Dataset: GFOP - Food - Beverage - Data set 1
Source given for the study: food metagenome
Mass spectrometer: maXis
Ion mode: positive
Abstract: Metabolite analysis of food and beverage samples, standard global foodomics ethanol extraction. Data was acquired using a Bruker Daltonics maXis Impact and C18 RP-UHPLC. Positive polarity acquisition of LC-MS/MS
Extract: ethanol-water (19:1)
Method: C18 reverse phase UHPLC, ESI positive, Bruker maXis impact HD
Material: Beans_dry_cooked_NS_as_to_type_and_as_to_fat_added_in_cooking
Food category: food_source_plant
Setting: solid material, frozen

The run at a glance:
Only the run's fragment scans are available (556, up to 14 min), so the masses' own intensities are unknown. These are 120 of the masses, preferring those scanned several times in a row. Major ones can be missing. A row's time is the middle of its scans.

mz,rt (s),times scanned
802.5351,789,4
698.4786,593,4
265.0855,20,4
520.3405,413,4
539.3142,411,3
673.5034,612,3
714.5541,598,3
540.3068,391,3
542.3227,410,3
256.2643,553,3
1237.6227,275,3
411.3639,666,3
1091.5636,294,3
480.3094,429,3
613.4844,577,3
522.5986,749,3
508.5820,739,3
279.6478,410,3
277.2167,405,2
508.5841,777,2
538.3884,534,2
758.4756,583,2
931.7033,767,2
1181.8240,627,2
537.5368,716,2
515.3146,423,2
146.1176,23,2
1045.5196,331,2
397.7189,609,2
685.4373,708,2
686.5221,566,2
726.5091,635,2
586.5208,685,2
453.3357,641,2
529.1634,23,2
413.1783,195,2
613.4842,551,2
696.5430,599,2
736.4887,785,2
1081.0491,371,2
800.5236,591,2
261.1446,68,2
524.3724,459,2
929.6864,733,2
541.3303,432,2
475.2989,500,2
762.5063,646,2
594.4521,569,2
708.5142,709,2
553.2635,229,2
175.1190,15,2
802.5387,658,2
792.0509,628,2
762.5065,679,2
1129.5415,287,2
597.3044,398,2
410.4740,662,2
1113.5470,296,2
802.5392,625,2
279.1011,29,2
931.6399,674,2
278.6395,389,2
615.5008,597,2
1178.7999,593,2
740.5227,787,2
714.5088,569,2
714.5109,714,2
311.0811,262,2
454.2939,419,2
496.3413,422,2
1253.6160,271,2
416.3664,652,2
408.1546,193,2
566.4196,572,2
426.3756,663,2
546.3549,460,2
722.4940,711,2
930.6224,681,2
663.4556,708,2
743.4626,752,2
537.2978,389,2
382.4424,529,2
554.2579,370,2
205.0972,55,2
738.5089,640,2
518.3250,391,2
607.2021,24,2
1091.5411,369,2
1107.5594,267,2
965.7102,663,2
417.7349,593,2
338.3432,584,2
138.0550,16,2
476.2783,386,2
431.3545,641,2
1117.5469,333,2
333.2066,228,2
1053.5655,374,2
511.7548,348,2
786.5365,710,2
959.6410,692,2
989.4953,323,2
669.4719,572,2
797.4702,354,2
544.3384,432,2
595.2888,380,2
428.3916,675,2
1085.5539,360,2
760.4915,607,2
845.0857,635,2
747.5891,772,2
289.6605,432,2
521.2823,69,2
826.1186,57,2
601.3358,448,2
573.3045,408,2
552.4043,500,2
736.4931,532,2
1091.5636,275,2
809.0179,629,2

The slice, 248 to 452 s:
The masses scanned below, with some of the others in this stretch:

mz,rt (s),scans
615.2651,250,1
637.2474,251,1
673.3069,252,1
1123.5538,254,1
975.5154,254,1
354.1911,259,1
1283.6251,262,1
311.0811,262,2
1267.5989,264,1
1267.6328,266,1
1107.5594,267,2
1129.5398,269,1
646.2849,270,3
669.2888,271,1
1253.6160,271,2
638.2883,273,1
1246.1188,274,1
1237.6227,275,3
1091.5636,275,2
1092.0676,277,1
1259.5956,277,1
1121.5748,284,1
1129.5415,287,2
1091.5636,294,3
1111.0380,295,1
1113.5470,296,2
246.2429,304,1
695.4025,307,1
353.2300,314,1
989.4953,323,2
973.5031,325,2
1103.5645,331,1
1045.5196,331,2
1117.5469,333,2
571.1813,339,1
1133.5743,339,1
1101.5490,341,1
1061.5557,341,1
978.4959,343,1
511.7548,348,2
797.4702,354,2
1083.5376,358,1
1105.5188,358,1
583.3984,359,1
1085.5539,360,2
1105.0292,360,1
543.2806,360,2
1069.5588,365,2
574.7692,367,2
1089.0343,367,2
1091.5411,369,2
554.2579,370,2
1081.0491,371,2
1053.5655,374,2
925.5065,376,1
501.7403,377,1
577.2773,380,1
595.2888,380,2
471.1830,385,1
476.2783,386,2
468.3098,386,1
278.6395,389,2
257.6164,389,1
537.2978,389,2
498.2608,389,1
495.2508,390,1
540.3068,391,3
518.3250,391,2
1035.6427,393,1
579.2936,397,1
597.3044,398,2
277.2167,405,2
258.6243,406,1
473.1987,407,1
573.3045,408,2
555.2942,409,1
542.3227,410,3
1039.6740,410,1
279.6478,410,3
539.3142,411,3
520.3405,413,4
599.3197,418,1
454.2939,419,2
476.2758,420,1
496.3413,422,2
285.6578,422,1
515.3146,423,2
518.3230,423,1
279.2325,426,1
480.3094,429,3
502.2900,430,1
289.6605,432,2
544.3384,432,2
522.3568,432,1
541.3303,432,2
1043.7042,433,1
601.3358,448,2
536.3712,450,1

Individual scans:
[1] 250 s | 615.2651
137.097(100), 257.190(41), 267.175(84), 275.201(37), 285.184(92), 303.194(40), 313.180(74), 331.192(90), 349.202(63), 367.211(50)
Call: Likely formula C29H42O14 ([M+H]+, ion C29H43O14+). (p = 0.79).
Peak assignments:
- m/z 137.097 C9H13O+
- m/z 257.190 C18H25O+
- m/z 267.175 C19H23O+
- m/z 275.201 C18H27O2+
- m/z 313.180 C20H25O3+
- m/z 331.192 C20H27O4+
- m/z 349.202 C20H29O5+
- m/z 367.211 C20H31O6+

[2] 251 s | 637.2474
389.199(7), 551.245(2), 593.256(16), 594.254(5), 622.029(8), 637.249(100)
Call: Comes out with scan 1, and the two masses fit one molecule, C29H42O14, as [M+H]+ there and [M+Na]+ here. That would make the ion C29H42NaO14+.

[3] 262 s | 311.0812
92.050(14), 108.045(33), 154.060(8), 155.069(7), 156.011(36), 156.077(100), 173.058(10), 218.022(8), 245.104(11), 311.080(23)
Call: Likely Sulfadimethoxine, COc1cc(NS(=O)(=O)c2ccc(N)cc2)nc(OC)n1 (C12H14N4O4S, [M+H]+). (p = 0.79). Likely class: Benzene and substituted derivatives.
Chance of each structure for C12H14N4O4S [M+H]+:
- Sulfadimethoxine, COc1cc(NS(=O)(=O)c2ccc(N)cc2)nc(OC)n1 (0.79)
- sulphamoprine, COc1cc(OC)nc(NS(=O)(=O)c2ccc(N)cc2)n1 (0.09)
- Sulfadoxine, COc1ncnc(NS(=O)(=O)c2ccc(N)cc2)c1OC (0.05)
- something else (0.07)
Peak assignments:
- m/z 92.050 C6H6N+ (*c1ccc(N)cc1)
- m/z 108.045 C6H6NO+
- m/z 156.011 C6H6NO2S+ (*S(=O)(=O)c1ccc(N)cc1)
- m/z 156.077 C6H10N3O2+ (*Nc1cc(OC)nc(OC)n1)
- m/z 245.104 C12H13N4O2+
- m/z 311.080 precursor

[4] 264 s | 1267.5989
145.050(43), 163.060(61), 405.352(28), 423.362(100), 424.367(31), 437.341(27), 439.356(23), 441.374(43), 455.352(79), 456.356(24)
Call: [M+H]+ of C59H94O29; a weak lead is dianversicoside G, CC1(C)CCC2(C(=O)OC3OC(COC4OC(CO)C(O)C(O)C4OC4OC(CO)C(O)C(O)C4O)C(O)C(OC4OC(CO)C(O)C(O)C4O)C3O)CCC3(C)C(=CCC4C5(C)CCC(OC6OCC(O)C(O)C6O)C(C)(C(=O)O)C5CCC43C)C2C1 or something close to it. (p = 0.69).
Peak assignments:
- m/z 145.050 C6H9O4+
- m/z 163.060 C6H11O5+
- m/z 405.352 C30H45+
- m/z 423.362 C30H47O+
- m/z 437.341 C30H45O2+
- m/z 441.374 C30H49O2+
- m/z 455.352 C30H47O3+

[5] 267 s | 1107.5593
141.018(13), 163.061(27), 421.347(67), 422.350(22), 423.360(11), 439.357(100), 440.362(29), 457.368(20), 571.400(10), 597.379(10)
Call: [M+H]+ of C53H86O24; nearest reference CC1(C)CC2C3=CCC4C5(C)CCC(OC6OC(C(=O)O)C(O)C(O)C6OC6OC(CO)C(O)C(O)C6O)C(C)(CO)C5CCC4(C)C3(C)CCC2(C)C(OC2OCC(O)C(OC3OC(CO)C(O)C(O)C3O)C2O)C1O, or a close isomer.
Peak assignments:
- m/z 141.018 C6H5O4+
- m/z 163.061 C6H11O5+
- m/z 421.347 C30H45O+
- m/z 439.357 C30H47O2+
- m/z 457.368 C30H49O3+

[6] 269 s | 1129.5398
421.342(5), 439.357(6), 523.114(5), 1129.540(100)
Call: Elutes with scan 5, and the two masses fit one molecule, C53H86O24, as [M+H]+ there and [M+Na]+ here. So this ion is probably C53H86NaO24+.

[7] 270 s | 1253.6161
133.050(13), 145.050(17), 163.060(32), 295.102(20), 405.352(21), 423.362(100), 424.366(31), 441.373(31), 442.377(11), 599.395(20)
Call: [M+H]+ of C59H96O28; a weak lead is CC1(C)CC(OC2OCC(O)C(O)C2OC2OC(CO)C(O)C(O)C2O)C2(C)CCC3(C)C(=CCC4C5(C)CCC(OC6OC(C(=O)O)C(O)C(O)C6OC6OC(CO)C(O)C(O)C6OC6OC(CO)C(O)C(O)C6O)C(C)(CO)C5CCC43C)C2C1 or something close to it. (p = 0.51).
Peak assignments:
- m/z 133.050 C5H9O4+
- m/z 145.050 C6H9O4+
- m/z 163.060 C6H11O5+
- m/z 295.102 C11H19O9+
- m/z 405.352 C30H45+
- m/z 423.362 C30H47O+
- m/z 441.373 C30H49O2+

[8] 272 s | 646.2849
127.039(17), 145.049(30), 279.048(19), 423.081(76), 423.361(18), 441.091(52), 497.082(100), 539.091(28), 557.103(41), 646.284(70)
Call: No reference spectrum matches. Formula: undetermined.

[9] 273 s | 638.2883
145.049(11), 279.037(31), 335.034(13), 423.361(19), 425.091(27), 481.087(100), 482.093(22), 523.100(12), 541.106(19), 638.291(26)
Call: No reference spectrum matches. Formula: undetermined.

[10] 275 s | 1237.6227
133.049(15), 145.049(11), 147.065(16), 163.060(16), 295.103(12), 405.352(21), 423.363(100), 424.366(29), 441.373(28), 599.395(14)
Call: Likely formula C59H96O27 ([M+H]+, ion C59H97O27+). (p = 0.96).
Chance of each structure for C59H96O27 [M+H]+:
- CC1OC(OC2C(OC3C(C(=O)O)OC(OC4CCC5(C)C(CCC6(C)C5CCC57OCC8(CCC(C)(C)CC85)C(O)CC67C)C4(C)C)C(OC4OC(CO)C(OC5OC(CO)C(O)C5O)C(O)C4O)C3O)OC(CO)C(O)C2O)C(O)C(O)C1O (0.07)
- CC1OC(OC2C(OC3C(O)C(C(=O)O)OC(OC4CCC5(C)C(CCC6(C)C5CCC57OCC8(CCC(C)(C)CC85)C(O)CC67C)C4(C)C)C3OC3OC(CO)C(OC4OCC(O)C(O)C4O)C(O)C3O)OC(CO)C(O)C2O)C(O)C(O)C1O (0.06)
- CC1OC(OC2C(OC3C(OC4CCC5(C)C(CCC6(C)C5CC=C5C7CC(C)(C)CC(OC8OCC(O)C(O)C8OC8OC(CO)C(O)C(O)C8O)C7(C)CCC56C)C4(C)CO)OC(C(=O)O)C(O)C3O)OC(CO)C(O)C2O)C(O)C(O)C1O (0.04)
- something else (0.83)
Peak assignments:
- m/z 133.049 C5H9O4+
- m/z 145.049 C6H9O4+
- m/z 147.065 C6H11O4+
- m/z 163.060 C6H11O5+
- m/z 295.103 C11H19O9+
- m/z 405.352 C30H45+
- m/z 423.363 C30H47O+
- m/z 441.373 C30H49O2+

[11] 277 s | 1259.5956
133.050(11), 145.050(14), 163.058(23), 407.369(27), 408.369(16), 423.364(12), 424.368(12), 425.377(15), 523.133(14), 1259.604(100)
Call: Best ion formula, uncertain: C60H83N12O18+. (p = 0.76).
Peak assignments:
- m/z 133.050 C5H9O4+
- m/z 145.050 C6H9O4+
- m/z 407.369 C30H47+
- m/z 408.369 C18H46N7O3+
- m/z 423.364 C30H47O+
- m/z 425.377 C25H49N2O3+
- m/z 1259.604 precursor

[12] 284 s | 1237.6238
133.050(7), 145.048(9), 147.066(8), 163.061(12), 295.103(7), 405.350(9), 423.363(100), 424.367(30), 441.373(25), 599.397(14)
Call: Likely formula C59H96O27 ([M+H]+, ion C59H97O27+). (p = 0.96).
Chance of each structure for C59H96O27 [M+H]+:
- CC1OC(OC2C(OC3C(C(=O)O)OC(OC4CCC5(C)C(CCC6(C)C5CCC57OCC8(CCC(C)(C)CC85)C(O)CC67C)C4(C)C)C(OC4OC(CO)C(OC5OC(CO)C(O)C5O)C(O)C4O)C3O)OC(CO)C(O)C2O)C(O)C(O)C1O (0.07)
- CC1OC(OC2C(OC3C(O)C(C(=O)O)OC(OC4CCC5(C)C(CCC6(C)C5CCC57OCC8(CCC(C)(C)CC85)C(O)CC67C)C4(C)C)C3OC3OC(CO)C(OC4OCC(O)C(O)C4O)C(O)C3O)OC(CO)C(O)C2O)C(O)C(O)C1O (0.06)
- CC1OC(OC2C(OC3C(OC4CCC5(C)C(CCC6(C)C5CC=C5C7CC(C)(C)CC(OC8OCC(O)C(O)C8OC8OC(CO)C(O)C(O)C8O)C7(C)CCC56C)C4(C)CO)OC(C(=O)O)C(O)C3O)OC(CO)C(O)C2O)C(O)C(O)C1O (0.04)
- something else (0.83)
Peak assignments:
- m/z 133.050 C5H9O4+
- m/z 147.066 C6H11O4+
- m/z 163.061 C6H11O5+
- m/z 295.103 C11H19O9+
- m/z 423.363 C30H47O+
- m/z 441.373 C30H49O2+

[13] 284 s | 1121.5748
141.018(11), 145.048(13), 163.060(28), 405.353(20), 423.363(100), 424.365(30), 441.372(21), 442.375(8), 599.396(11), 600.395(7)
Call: [M+H]+ of C54H88O24; a weak lead is Camellioside D, CC1(C)CCC2(CO)C(O)CC3(C)C(=CCC4C5(C)CCC(OC6OC(C(=O)O)C(O)C(OC7OC(CO)C(O)C(O)C7OC7OC(CO)C(O)C(O)C7O)C6OC6OC(CO)C(O)C(O)C6O)C(C)(C)C5CCC43C)C2C1 or something close to it. (p = 0.52). Likely class: Prenol lipids.
Chance of each structure for C54H88O24 [M+H]+:
- Camellioside D, CC1(C)CCC2(CO)C(O)CC3(C)C(=CCC4C5(C)CCC(OC6OC(C(=O)O)C(O)C(OC7OC(CO)C(O)C(O)C7OC7OC(CO)C(O)C(O)C7O)C6OC6OC(CO)C(O)C(O)C6O)C(C)(C)C5CCC43C)C2C1 (0.07)
- CC1(C)CC(OC2OC(CO)C(O)C(O)C2O)C2(C)CCC3(C)C(=CCC4C5(C)CCC(OC6OC(C(=O)O)C(O)C(O)C6OC6OC(CO)C(O)C(O)C6OC6OC(CO)C(O)C(O)C6O)C(C)(CO)C5CCC43C)C2C1 (in silico) (0.03)
- something else (0.90)
Peak assignments:
- m/z 141.018 C6H5O4+
- m/z 163.060 C6H11O5+
- m/z 405.353 C30H45+
- m/z 423.363 C30H47O+
- m/z 441.372 C30H49O2+

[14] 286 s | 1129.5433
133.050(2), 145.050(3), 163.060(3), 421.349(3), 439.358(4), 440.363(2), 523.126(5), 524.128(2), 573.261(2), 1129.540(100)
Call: Best ion formula, uncertain: C55H85O24+.

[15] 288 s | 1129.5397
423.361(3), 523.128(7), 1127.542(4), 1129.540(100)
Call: Best ion formula, uncertain: C53H86NaO24+. This ion alone may not settle the call.

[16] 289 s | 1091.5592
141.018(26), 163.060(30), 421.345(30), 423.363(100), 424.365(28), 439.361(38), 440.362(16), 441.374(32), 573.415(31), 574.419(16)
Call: Likely formula C53H86O23 ([M+H]+, ion C53H87O23+). A better scan would help confirm this. (p = 0.85).
Chance of each structure for C53H86O23 [M+H]+:
- CC1(C)CC(OC2OCC(O)C(O)C2O)C2(C)CCC3(C)C(=CCC4C5(C)CCC(OC6OC(C(=O)O)C(O)C(O)C6OC6OC(CO)C(O)C(O)C6OC6OC(CO)C(O)C(O)C6O)C(C)(CO)C5CCC43C)C2C1 (in silico) (0.07)
- CC1(C)CC2C3=CCC4C5(C)CCC(OC6OC(C(=O)O)C(O)C(O)C6OC6OC(CO)C(O)C(O)C6OC6OC(CO)C(O)C(O)C6O)C(C)(CO)C5CCC4(C)C3(C)CCC2(C)CC1OC1OCC(O)C(O)C1O (0.07)
- something else (0.86)
Peak assignments:
- m/z 141.018 C6H5O4+
- m/z 163.060 C6H11O5+
- m/z 423.363 C30H47O+
- m/z 439.361 C30H47O2+
- m/z 441.374 C30H49O2+

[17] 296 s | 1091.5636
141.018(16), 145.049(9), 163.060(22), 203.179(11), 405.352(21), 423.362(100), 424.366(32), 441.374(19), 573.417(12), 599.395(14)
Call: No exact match. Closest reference: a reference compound, CC1(C)CC2C3=CCC4C5(C)CCC(OC6OC(C(=O)O)C(O)C(O)C6OC6OC(CO)C(O)C(O)C6O)C(C)(CO)C5CCC4(C)C3(C)CCC2(C)C(OC2OCC(O)C(OC3OC(CO)C(O)C(O)C3O)C2O)C1O ([M+H]+ 1107.5582), shifted by -15.9949 (-O). 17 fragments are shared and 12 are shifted. Ion C53H87O23+, neutral C53H86O23. The link is tentative.
Peak assignments:
- m/z 141.018 C6H5O4+
- m/z 145.049 C6H9O4+
- m/z 163.060 C6H11O5+
- m/z 203.179 C15H23+
- m/z 405.352 C30H45+
- m/z 423.362 C30H47O+
- m/z 441.374 C30H49O2+

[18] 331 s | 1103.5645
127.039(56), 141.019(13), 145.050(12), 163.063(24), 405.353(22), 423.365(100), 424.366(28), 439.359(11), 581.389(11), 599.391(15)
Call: The ion is C54H87O23+. (p = 0.97).
Peak assignments:
- m/z 127.039 C6H7O3+
- m/z 141.019 C6H5O4+
- m/z 145.050 C6H9O4+
- m/z 405.353 C30H45+
- m/z 423.365 C30H47O+
- m/z 439.359 C30H47O2+

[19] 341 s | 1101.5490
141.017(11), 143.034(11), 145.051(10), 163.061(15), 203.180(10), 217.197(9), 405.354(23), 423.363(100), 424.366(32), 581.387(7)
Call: Best ion formula, uncertain: C54H85O23+. (p = 0.84).
Peak assignments:
- m/z 143.034 C6H7O4+
- m/z 145.051 C6H9O4+
- m/z 163.061 C6H11O5+
- m/z 203.180 C15H23+
- m/z 405.354 C30H45+
- m/z 423.363 C30H47O+

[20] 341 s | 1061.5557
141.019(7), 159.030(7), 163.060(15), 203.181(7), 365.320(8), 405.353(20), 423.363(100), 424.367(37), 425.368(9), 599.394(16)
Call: Likely formula C52H84O22 ([M+H]+, ion C52H85O22+). (p = 0.84).
Peak assignments:
- m/z 141.019 C6H5O4+
- m/z 159.030 C6H7O5+
- m/z 163.060 C6H11O5+
- m/z 203.181 C15H23+
- m/z 365.320 C27H41+
- m/z 405.353 C30H45+
- m/z 423.363 C30H47O+
- m/z 599.394 C36H55O7+

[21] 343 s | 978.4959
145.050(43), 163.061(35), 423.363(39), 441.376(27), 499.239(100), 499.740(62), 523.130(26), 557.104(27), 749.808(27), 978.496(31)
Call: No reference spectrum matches. Formula: undetermined.

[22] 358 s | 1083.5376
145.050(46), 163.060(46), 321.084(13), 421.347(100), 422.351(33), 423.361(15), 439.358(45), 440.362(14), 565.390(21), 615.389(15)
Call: Likely formula C54H86O24 ([M+H-2H2O]+, ion C54H83O22+). (p = 0.74).
Peak assignments:
- m/z 145.050 C6H9O4+
- m/z 163.060 C6H11O5+
- m/z 321.084 C12H17O10+
- m/z 421.347 C30H45O+
- m/z 439.358 C30H47O2+
- m/z 615.389 C36H55O8+

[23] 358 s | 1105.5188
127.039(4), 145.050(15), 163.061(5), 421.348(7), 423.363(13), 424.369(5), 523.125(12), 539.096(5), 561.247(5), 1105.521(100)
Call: Best ion formula, uncertain: C54H82NaO22+. This ion alone may not settle the call. (p = 0.74).
Peak assignments:
- m/z 127.039 C6H7O3+
- m/z 145.050 C6H9O4+
- m/z 163.061 C6H11O5+
- m/z 421.348 C30H45O+
- m/z 1105.521 precursor

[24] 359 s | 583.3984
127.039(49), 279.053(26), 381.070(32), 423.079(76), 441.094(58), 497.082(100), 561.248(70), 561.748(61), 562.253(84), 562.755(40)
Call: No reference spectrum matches. Formula: undetermined.

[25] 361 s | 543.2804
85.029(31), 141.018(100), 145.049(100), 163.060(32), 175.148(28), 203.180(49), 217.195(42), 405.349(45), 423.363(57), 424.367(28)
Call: Best ion formula, uncertain: C27H43O11+. This spectrum alone may not be enough to confirm it. (p = 0.66).
Chance of each structure for C27H42O11 [M+H]+:
- Cortolone-3-glucuronide, CC12CC(OC3OC(C(=O)O)C(O)C(O)C3O)CCC1CCC1C2C(=O)CC2(C)C1CCC2(O)C(O)CO (0.18)
- CC12CCC(OC3OC(C(=O)O)C(O)C(O)C3O)CC1CCC1C2C(=O)CC2(C)C1CCC2(O)C(O)CO (0.10)
- something else (0.72)
Peak assignments:
- m/z 85.029 C4H5O2+
- m/z 141.018 C6H5O4+
- m/z 145.049 C6H9O4+
- m/z 163.060 C6H11O5+
- m/z 175.148 C13H19+
- m/z 203.180 C15H23+
- m/z 217.195 C16H25+

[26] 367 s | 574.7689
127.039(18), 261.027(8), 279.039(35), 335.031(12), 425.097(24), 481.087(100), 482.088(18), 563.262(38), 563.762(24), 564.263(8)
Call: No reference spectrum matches. Formula: undetermined. Fragments with one fitting formula: 127.039 C6H7O3+.

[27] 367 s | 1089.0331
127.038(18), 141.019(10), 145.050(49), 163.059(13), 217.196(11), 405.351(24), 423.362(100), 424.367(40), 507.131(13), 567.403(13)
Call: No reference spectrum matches. Formula: undetermined. Fragments with one fitting formula: 141.019 C6H5O4+.

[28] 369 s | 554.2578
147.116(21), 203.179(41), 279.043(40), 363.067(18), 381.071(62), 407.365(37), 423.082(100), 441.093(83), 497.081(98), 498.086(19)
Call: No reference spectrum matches. Formula: undetermined.

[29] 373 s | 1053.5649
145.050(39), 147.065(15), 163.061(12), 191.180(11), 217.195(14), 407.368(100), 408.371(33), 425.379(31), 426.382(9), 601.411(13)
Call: [M+H-2H2O]+ of C54H88O22; a weak lead is CC1OC(OC2C(OC3C(OC4CCC5(C)C(CCC6(C)C5CC=C5C7CC(C)(C)CC(O)C7(C)CCC56C)C4(C)C)OC(C(=O)O)C(O)C3O)OC(CO)C(O)C2OC2OC(CO)C(O)C(O)C2O)C(O)C(O)C1O or something close to it. (p = 0.51).
Chance of each structure for C54H88O22 [M+H-2H2O]+:
- CC1OC(OC2C(OC3C(OC4CCC5(C)C(CCC6(C)C5CC=C5C7CC(C)(C)CC(O)C7(C)CCC56C)C4(C)C)OC(C(=O)O)C(O)C3O)OC(CO)C(O)C2OC2OC(CO)C(O)C(O)C2O)C(O)C(O)C1O (0.08)
- CC1OC(OC2C(OC3C(OC4CCC5(C)C(CCC6(C)C5CC=C5C7CC(C)(C)CC(OC8OC(CO)C(O)C(O)C8O)C7(C)CCC56C)C4(C)C)OC(C(=O)O)C(O)C3O)OC(CO)C(O)C2O)C(O)C(O)C1O (0.05)
- something else (0.87)
Peak assignments:
- m/z 145.050 C6H9O4+
- m/z 147.065 C6H11O4+
- m/z 163.061 C6H11O5+
- m/z 191.180 C14H23+
- m/z 217.195 C16H25+
- m/z 407.368 C30H47+
- m/z 425.379 C30H49O+
- m/z 601.411 C36H57O7+

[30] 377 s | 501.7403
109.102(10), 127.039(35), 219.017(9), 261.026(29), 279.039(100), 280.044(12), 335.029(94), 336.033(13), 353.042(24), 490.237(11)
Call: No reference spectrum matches. Formula: undetermined. Fragments with one fitting formula: 127.039 C6H7O3+, 109.102 C8H13+.

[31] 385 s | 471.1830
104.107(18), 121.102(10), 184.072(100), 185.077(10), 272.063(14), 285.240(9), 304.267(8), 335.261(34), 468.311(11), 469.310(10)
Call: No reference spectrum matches. Formula: undetermined. Fragments with one fitting formula: 121.102 C9H13+, 104.107 C5H14NO+.

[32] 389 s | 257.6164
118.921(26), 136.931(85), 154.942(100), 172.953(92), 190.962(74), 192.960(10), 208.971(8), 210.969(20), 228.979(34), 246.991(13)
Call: Likely inorganic or metal-containing ion. (p = 0.80)

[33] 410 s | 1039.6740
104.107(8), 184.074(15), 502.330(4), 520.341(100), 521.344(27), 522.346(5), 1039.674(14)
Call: Best ion formula, uncertain: C52H101N2O14P2+. Much of the strong signal is not assigned to this ion.

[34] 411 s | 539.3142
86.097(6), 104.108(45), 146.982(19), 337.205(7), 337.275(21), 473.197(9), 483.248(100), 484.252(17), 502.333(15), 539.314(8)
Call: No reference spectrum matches. Formula: undetermined. Fragments with one fitting formula: 104.108 C5H14NO+, 86.097 C5H12N+.

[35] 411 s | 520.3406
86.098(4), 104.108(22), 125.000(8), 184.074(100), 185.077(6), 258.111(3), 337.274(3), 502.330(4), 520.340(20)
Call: Fragments are those of a lysophosphatidylcholine. Mass fits LPC 18:2, C26H50NO7P, as [M+H]+.
Peak assignments:
- m/z 104.108 C5H14NO+
- m/z 125.000 C2H6O4P+
- m/z 184.074 C5H15NO4P+
- m/z 502.330 C26H49NO6P+
- m/z 520.340 precursor

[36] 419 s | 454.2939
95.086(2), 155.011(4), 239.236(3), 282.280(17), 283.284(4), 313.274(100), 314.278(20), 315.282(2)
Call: lysophosphatidylethanolamine; LPE 16:0; C21H44NO7P; [M+H]+.
Peak assignments:
- m/z 282.280 C18H36NO+
- m/z 313.274 C19H37O3+

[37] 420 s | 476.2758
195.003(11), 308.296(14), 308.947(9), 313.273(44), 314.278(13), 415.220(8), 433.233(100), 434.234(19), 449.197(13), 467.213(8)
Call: Elutes with scan 36, and together they fit one molecule, C21H44NO7P, as [M+H]+ there and [M+Na]+ here. A weak lead: LPE 16:0, C21H44NO7P, [M+Na]+. (p = 0.58).
Peak assignments:
- m/z 195.003 C3H9NaO6P+
- m/z 308.296 C20H38NO+
- m/z 313.273 C19H37O3+
- m/z 433.233 C19H39NaO7P+

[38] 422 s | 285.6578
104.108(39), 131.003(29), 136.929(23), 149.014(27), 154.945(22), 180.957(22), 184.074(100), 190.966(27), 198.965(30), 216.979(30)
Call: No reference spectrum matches. Formula: undetermined.

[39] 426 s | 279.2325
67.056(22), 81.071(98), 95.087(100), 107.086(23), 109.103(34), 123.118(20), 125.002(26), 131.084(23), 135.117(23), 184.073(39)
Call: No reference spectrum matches. Formula: undetermined. Fragments with one fitting formula: 135.117 C10H15+, 123.118 C9H15+, 107.086 C8H11+.

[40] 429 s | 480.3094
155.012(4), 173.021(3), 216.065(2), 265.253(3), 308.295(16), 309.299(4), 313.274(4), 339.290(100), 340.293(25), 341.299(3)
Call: Level 3: LPE 18:1 | C23H46NO7P | [M+H]+.
Peak assignments:
- m/z 155.012 C3H8O5P+
- m/z 308.295 C20H38NO+
- m/z 339.290 C21H39O3+

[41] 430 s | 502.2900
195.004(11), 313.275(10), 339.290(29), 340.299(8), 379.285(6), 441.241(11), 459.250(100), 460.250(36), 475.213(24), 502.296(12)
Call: Comes out with scan 40, and together they fit one molecule, C23H46NO7P, as [M+H]+ there and [M+Na]+ here. That would make the ion C23H46NNaO7P+.
Peak assignments:
- m/z 195.004 C3H9NaO6P+
- m/z 313.275 C19H37O3+
- m/z 379.285 C21H40NaO4+
- m/z 441.241 C21H39NaO6P+
- m/z 459.250 C21H41NaO7P+
- m/z 502.296 precursor

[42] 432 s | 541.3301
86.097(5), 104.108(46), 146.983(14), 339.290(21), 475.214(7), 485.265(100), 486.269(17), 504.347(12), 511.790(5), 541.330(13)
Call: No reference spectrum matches. Formula: undetermined. Fragments with one fitting formula: 104.108 C5H14NO+, 86.097 C5H12N+.

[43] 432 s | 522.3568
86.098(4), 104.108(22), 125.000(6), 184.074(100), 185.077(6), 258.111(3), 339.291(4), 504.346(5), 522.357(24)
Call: Level 3: LPC 18:1 | C26H52NO7P | [M+H]+.
Peak assignments:
- m/z 104.108 C5H14NO+
- m/z 125.000 C2H6O4P+
- m/z 184.074 C5H15NO4P+
- m/z 339.291 C21H39O3+
- m/z 504.346 C26H51NO6P+
- m/z 522.357 precursor

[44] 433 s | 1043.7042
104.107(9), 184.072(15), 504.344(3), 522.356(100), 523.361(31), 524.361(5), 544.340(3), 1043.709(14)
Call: Comes out with scan 43, and the two masses fit one molecule, C26H52NO7P, as [M+H]+ there and [2M+H]+ here. So this ion is probably C52H105N2O14P2+.

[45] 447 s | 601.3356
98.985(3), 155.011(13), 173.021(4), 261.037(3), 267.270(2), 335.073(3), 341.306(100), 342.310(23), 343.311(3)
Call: Probably LPI 18:0, C27H53O12P, as [M+H]+. (p = 0.78).
Peak assignments:
- m/z 155.011 C3H8O5P+
- m/z 341.306 C21H41O3+

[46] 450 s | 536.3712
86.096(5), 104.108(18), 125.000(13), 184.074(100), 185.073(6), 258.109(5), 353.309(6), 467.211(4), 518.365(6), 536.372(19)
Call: Level 3: LPC 19:1 | C27H54NO7P | [M+H]+.
Peak assignments:
- m/z 86.096 C5H12N+
- m/z 125.000 C2H6O4P+
- m/z 184.074 C5H15NO4P+
- m/z 536.372 precursor

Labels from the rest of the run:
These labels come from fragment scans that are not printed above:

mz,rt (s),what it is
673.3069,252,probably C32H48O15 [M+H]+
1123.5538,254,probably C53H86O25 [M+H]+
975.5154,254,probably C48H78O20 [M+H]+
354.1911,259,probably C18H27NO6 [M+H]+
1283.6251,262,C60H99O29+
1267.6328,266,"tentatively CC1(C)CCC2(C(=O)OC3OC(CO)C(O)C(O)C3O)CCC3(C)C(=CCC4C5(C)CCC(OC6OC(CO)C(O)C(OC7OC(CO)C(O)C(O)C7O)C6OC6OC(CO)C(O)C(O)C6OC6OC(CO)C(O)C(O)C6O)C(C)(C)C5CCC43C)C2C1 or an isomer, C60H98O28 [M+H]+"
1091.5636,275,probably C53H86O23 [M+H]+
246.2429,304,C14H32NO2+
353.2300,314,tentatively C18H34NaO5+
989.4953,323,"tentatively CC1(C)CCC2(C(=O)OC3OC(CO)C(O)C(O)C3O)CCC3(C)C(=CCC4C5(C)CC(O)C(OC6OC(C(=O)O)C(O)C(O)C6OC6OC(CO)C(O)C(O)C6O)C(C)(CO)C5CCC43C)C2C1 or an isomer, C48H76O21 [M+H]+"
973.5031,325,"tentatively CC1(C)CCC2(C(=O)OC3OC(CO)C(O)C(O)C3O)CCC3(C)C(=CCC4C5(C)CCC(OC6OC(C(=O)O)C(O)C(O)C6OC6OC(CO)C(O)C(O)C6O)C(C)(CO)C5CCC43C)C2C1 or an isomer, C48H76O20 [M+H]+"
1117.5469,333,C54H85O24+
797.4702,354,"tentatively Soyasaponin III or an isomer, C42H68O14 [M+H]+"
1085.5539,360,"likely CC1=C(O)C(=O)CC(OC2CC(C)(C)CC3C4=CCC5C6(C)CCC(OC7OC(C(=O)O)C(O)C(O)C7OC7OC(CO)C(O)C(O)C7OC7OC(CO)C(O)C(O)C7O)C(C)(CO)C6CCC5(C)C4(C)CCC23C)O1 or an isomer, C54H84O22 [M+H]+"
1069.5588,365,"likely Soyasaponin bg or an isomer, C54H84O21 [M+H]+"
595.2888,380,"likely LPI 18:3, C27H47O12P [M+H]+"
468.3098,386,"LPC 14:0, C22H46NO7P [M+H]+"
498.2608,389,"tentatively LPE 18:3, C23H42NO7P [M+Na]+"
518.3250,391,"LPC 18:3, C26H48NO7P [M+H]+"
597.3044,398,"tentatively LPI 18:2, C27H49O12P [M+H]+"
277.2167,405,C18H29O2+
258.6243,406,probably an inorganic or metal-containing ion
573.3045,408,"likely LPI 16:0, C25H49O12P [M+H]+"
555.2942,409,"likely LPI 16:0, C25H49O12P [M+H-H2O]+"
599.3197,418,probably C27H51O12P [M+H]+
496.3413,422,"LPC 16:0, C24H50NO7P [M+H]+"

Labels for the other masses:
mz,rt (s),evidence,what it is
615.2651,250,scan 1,probably C29H42O14 [M+H]+
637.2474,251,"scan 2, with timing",probably [M+Na]+ of the molecule that gives 615.2651 (C29H42O14)
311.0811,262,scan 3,"likely Sulfadimethoxine, C12H14N4O4S [M+H]+, often an added standard"
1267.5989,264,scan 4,"tentatively dianversicoside G or an isomer, C59H94O29 [M+H]+"
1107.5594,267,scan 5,"tentatively CC1(C)CC2C3=CCC4C5(C)CCC(OC6OC(C(=O)O)C(O)C(O)C6OC6OC(CO)C(O)C(O)C6O)C(C)(CO)C5CCC4(C)C3(C)CCC2(C)C(OC2OCC(O)C(OC3OC(CO)C(O)C(O)C3O)C2O)C1O or an isomer, C53H86O24 [M+H]+"
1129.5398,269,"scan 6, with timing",probably [M+Na]+ of the molecule that gives 1107.5594 (C53H86O24)
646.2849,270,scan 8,unlabelled
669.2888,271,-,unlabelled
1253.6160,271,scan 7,"tentatively CC1(C)CC(OC2OCC(O)C(O)C2OC2OC(CO)C(O)C(O)C2O)C2(C)CCC3(C)C(=CCC4C5(C)CCC(OC6OC(C(=O)O)C(O)C(O)C6OC6OC(CO)C(O)C(O)C6OC6OC(CO)C(O)C(O)C6O)C(C)(CO)C5CCC43C)C2C1 or an isomer, C59H96O28 [M+H]+"
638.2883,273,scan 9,unlabelled
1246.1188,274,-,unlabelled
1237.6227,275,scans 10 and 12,probably C59H96O27 [M+H]+
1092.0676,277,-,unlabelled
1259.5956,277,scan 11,tentatively C60H83N12O18+
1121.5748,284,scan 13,"tentatively Camellioside D or an isomer, C54H88O24 [M+H]+"
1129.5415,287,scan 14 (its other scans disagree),tentatively C55H85O24+
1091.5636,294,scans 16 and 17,probably C53H86O23 [M+H]+
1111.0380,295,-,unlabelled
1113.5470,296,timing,probably [M+Na]+ of the molecule that gives 1091.5636 (C53H86O23)
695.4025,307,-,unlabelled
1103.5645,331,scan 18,C54H87O23+
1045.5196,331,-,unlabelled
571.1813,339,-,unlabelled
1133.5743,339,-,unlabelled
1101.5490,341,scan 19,tentatively C54H85O23+
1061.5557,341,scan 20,probably C52H84O22 [M+H]+
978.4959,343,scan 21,unlabelled
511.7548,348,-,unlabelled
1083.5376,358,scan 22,probably C54H86O24 [M+H-2H2O]+
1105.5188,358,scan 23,tentatively C54H82NaO22+
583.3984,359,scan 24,unlabelled
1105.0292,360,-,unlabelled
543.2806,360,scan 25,tentatively C27H43O11+
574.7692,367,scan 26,unlabelled
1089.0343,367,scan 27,unlabelled
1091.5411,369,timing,probably [M+Na]+ of the molecule that gives 1069.5588 (likely Soyasaponin bg or an isomer)
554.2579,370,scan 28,unlabelled
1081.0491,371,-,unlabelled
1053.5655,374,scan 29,"tentatively CC1OC(OC2C(OC3C(OC4CCC5(C)C(CCC6(C)C5CC=C5C7CC(C)(C)CC(O)C7(C)CCC56C)C4(C)C)OC(C(=O)O)C(O)C3O)OC(CO)C(O)C2OC2OC(CO)C(O)C(O)C2O)C(O)C(O)C1O or an isomer, C54H88O22 [M+H-2H2O]+"
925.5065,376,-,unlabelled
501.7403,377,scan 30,unlabelled
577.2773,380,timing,probably [M+H-H2O]+ of the molecule that gives 595.2888 (likely LPI 18:3)
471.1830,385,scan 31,unlabelled
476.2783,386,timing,probably [M+H]+ of the molecule that gives 498.2608 (tentatively LPE 18:3)
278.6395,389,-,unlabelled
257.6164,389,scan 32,probably an inorganic or metal-containing ion
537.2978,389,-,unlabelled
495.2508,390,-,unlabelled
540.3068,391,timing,probably [M+Na]+ of the molecule that gives 518.3250 (LPC 18:3)
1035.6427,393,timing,probably [2M+H]+ of the molecule that gives 518.3250 (LPC 18:3)
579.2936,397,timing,probably [M+H-H2O]+ of the molecule that gives 597.3044 (tentatively LPI 18:2)
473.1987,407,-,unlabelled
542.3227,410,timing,probably [M+Na]+ of the molecule that gives 520.3405 (LPC 18:2)
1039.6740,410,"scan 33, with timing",probably [2M+H]+ of the molecule that gives 520.3405 (LPC 18:2)
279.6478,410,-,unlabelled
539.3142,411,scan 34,unlabelled
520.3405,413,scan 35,"LPC 18:2, C26H50NO7P [M+H]+"
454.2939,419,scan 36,"LPE 16:0, C21H44NO7P [M+H]+"
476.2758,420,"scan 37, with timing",probably [M+Na]+ of the molecule that gives 454.2939 (LPE 16:0)
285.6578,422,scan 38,unlabelled
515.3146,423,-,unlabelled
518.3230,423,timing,probably [M+Na]+ of the molecule that gives 496.3413 (LPC 16:0)
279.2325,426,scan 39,unlabelled
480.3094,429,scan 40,"LPE 18:1, C23H46NO7P [M+H]+"
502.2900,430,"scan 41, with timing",probably [M+Na]+ of the molecule that gives 480.3094 (LPE 18:1)
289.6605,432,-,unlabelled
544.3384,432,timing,probably [M+Na]+ of the molecule that gives 522.3568 (LPC 18:1)
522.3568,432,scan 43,"LPC 18:1, C26H52NO7P [M+H]+"
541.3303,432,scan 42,unlabelled
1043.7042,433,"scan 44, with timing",probably [2M+H]+ of the molecule that gives 522.3568 (LPC 18:1)
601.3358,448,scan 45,"likely LPI 18:0, C27H53O12P [M+H]+"
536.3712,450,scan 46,"LPC 19:1, C27H54NO7P [M+H]+"

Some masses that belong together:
- At 250 s, 2 masses probably come from one molecule, C29H42O14: 615.2651 [M+H]+ and 637.2474 [M+Na]+.
- At 267 s, 2 masses probably come from one molecule, tentatively CC1(C)CC2C3=CCC4C5(C)CCC(OC6OC(C(=O)O)C(O)C(O)C6OC6OC(CO)C(O)C(O)C6O)C(C)(CO)C5CCC4(C)C3(C)CCC2(C)C(OC2OCC(O)C(OC3OC(CO)C(O)C(O)C3O)C2O)C1O or an isomer (C53H86O24): 1107.5594 [M+H]+ and 1129.5398 [M+Na]+.
- At 294 s, 2 masses probably come from one molecule, C53H86O23: 1091.5636 [M+H]+ and 1113.5470 [M+Na]+.
- At 365 s, 2 masses probably come from one molecule, likely Soyasaponin bg or an isomer (C54H84O21): 1069.5588 [M+H]+ and 1091.5411 [M+Na]+.
- At 380 s, 2 masses probably come from one molecule, likely LPI 18:3 (C27H47O12P): 595.2888 [M+H]+ and 577.2773 [M+H-H2O]+.
- At 389 s, 2 masses probably come from one molecule, tentatively LPE 18:3 (C23H42NO7P): 498.2608 [M+Na]+ and 476.2783 [M+H]+.
- At 391 s, 3 masses probably come from one molecule, LPC 18:3 (C26H48NO7P): 518.3250 [M+H]+, 540.3068 [M+Na]+ and 1035.6427 [2M+H]+.
- At 398 s, 2 masses probably come from one molecule, tentatively LPI 18:2 (C27H49O12P): 597.3044 [M+H]+ and 579.2936 [M+H-H2O]+.
- At 413 s, 3 masses probably come from one molecule, LPC 18:2 (C26H50NO7P): 520.3405 [M+H]+, 542.3227 [M+Na]+ and 1039.6740 [2M+H]+.
- At 419 s, 2 masses probably come from one molecule, LPE 16:0 (C21H44NO7P): 454.2939 [M+H]+ and 476.2758 [M+Na]+.
- At 422 s, 2 masses probably come from one molecule, LPC 16:0 (C24H50NO7P): 496.3413 [M+H]+ and 518.3230 [M+Na]+.
- At 429 s, 2 masses probably come from one molecule, LPE 18:1 (C23H46NO7P): 480.3094 [M+H]+ and 502.2900 [M+Na]+.
- At 432 s, 3 masses probably come from one molecule, LPC 18:1 (C26H52NO7P): 522.3568 [M+H]+, 544.3384 [M+Na]+ and 1043.7042 [2M+H]+.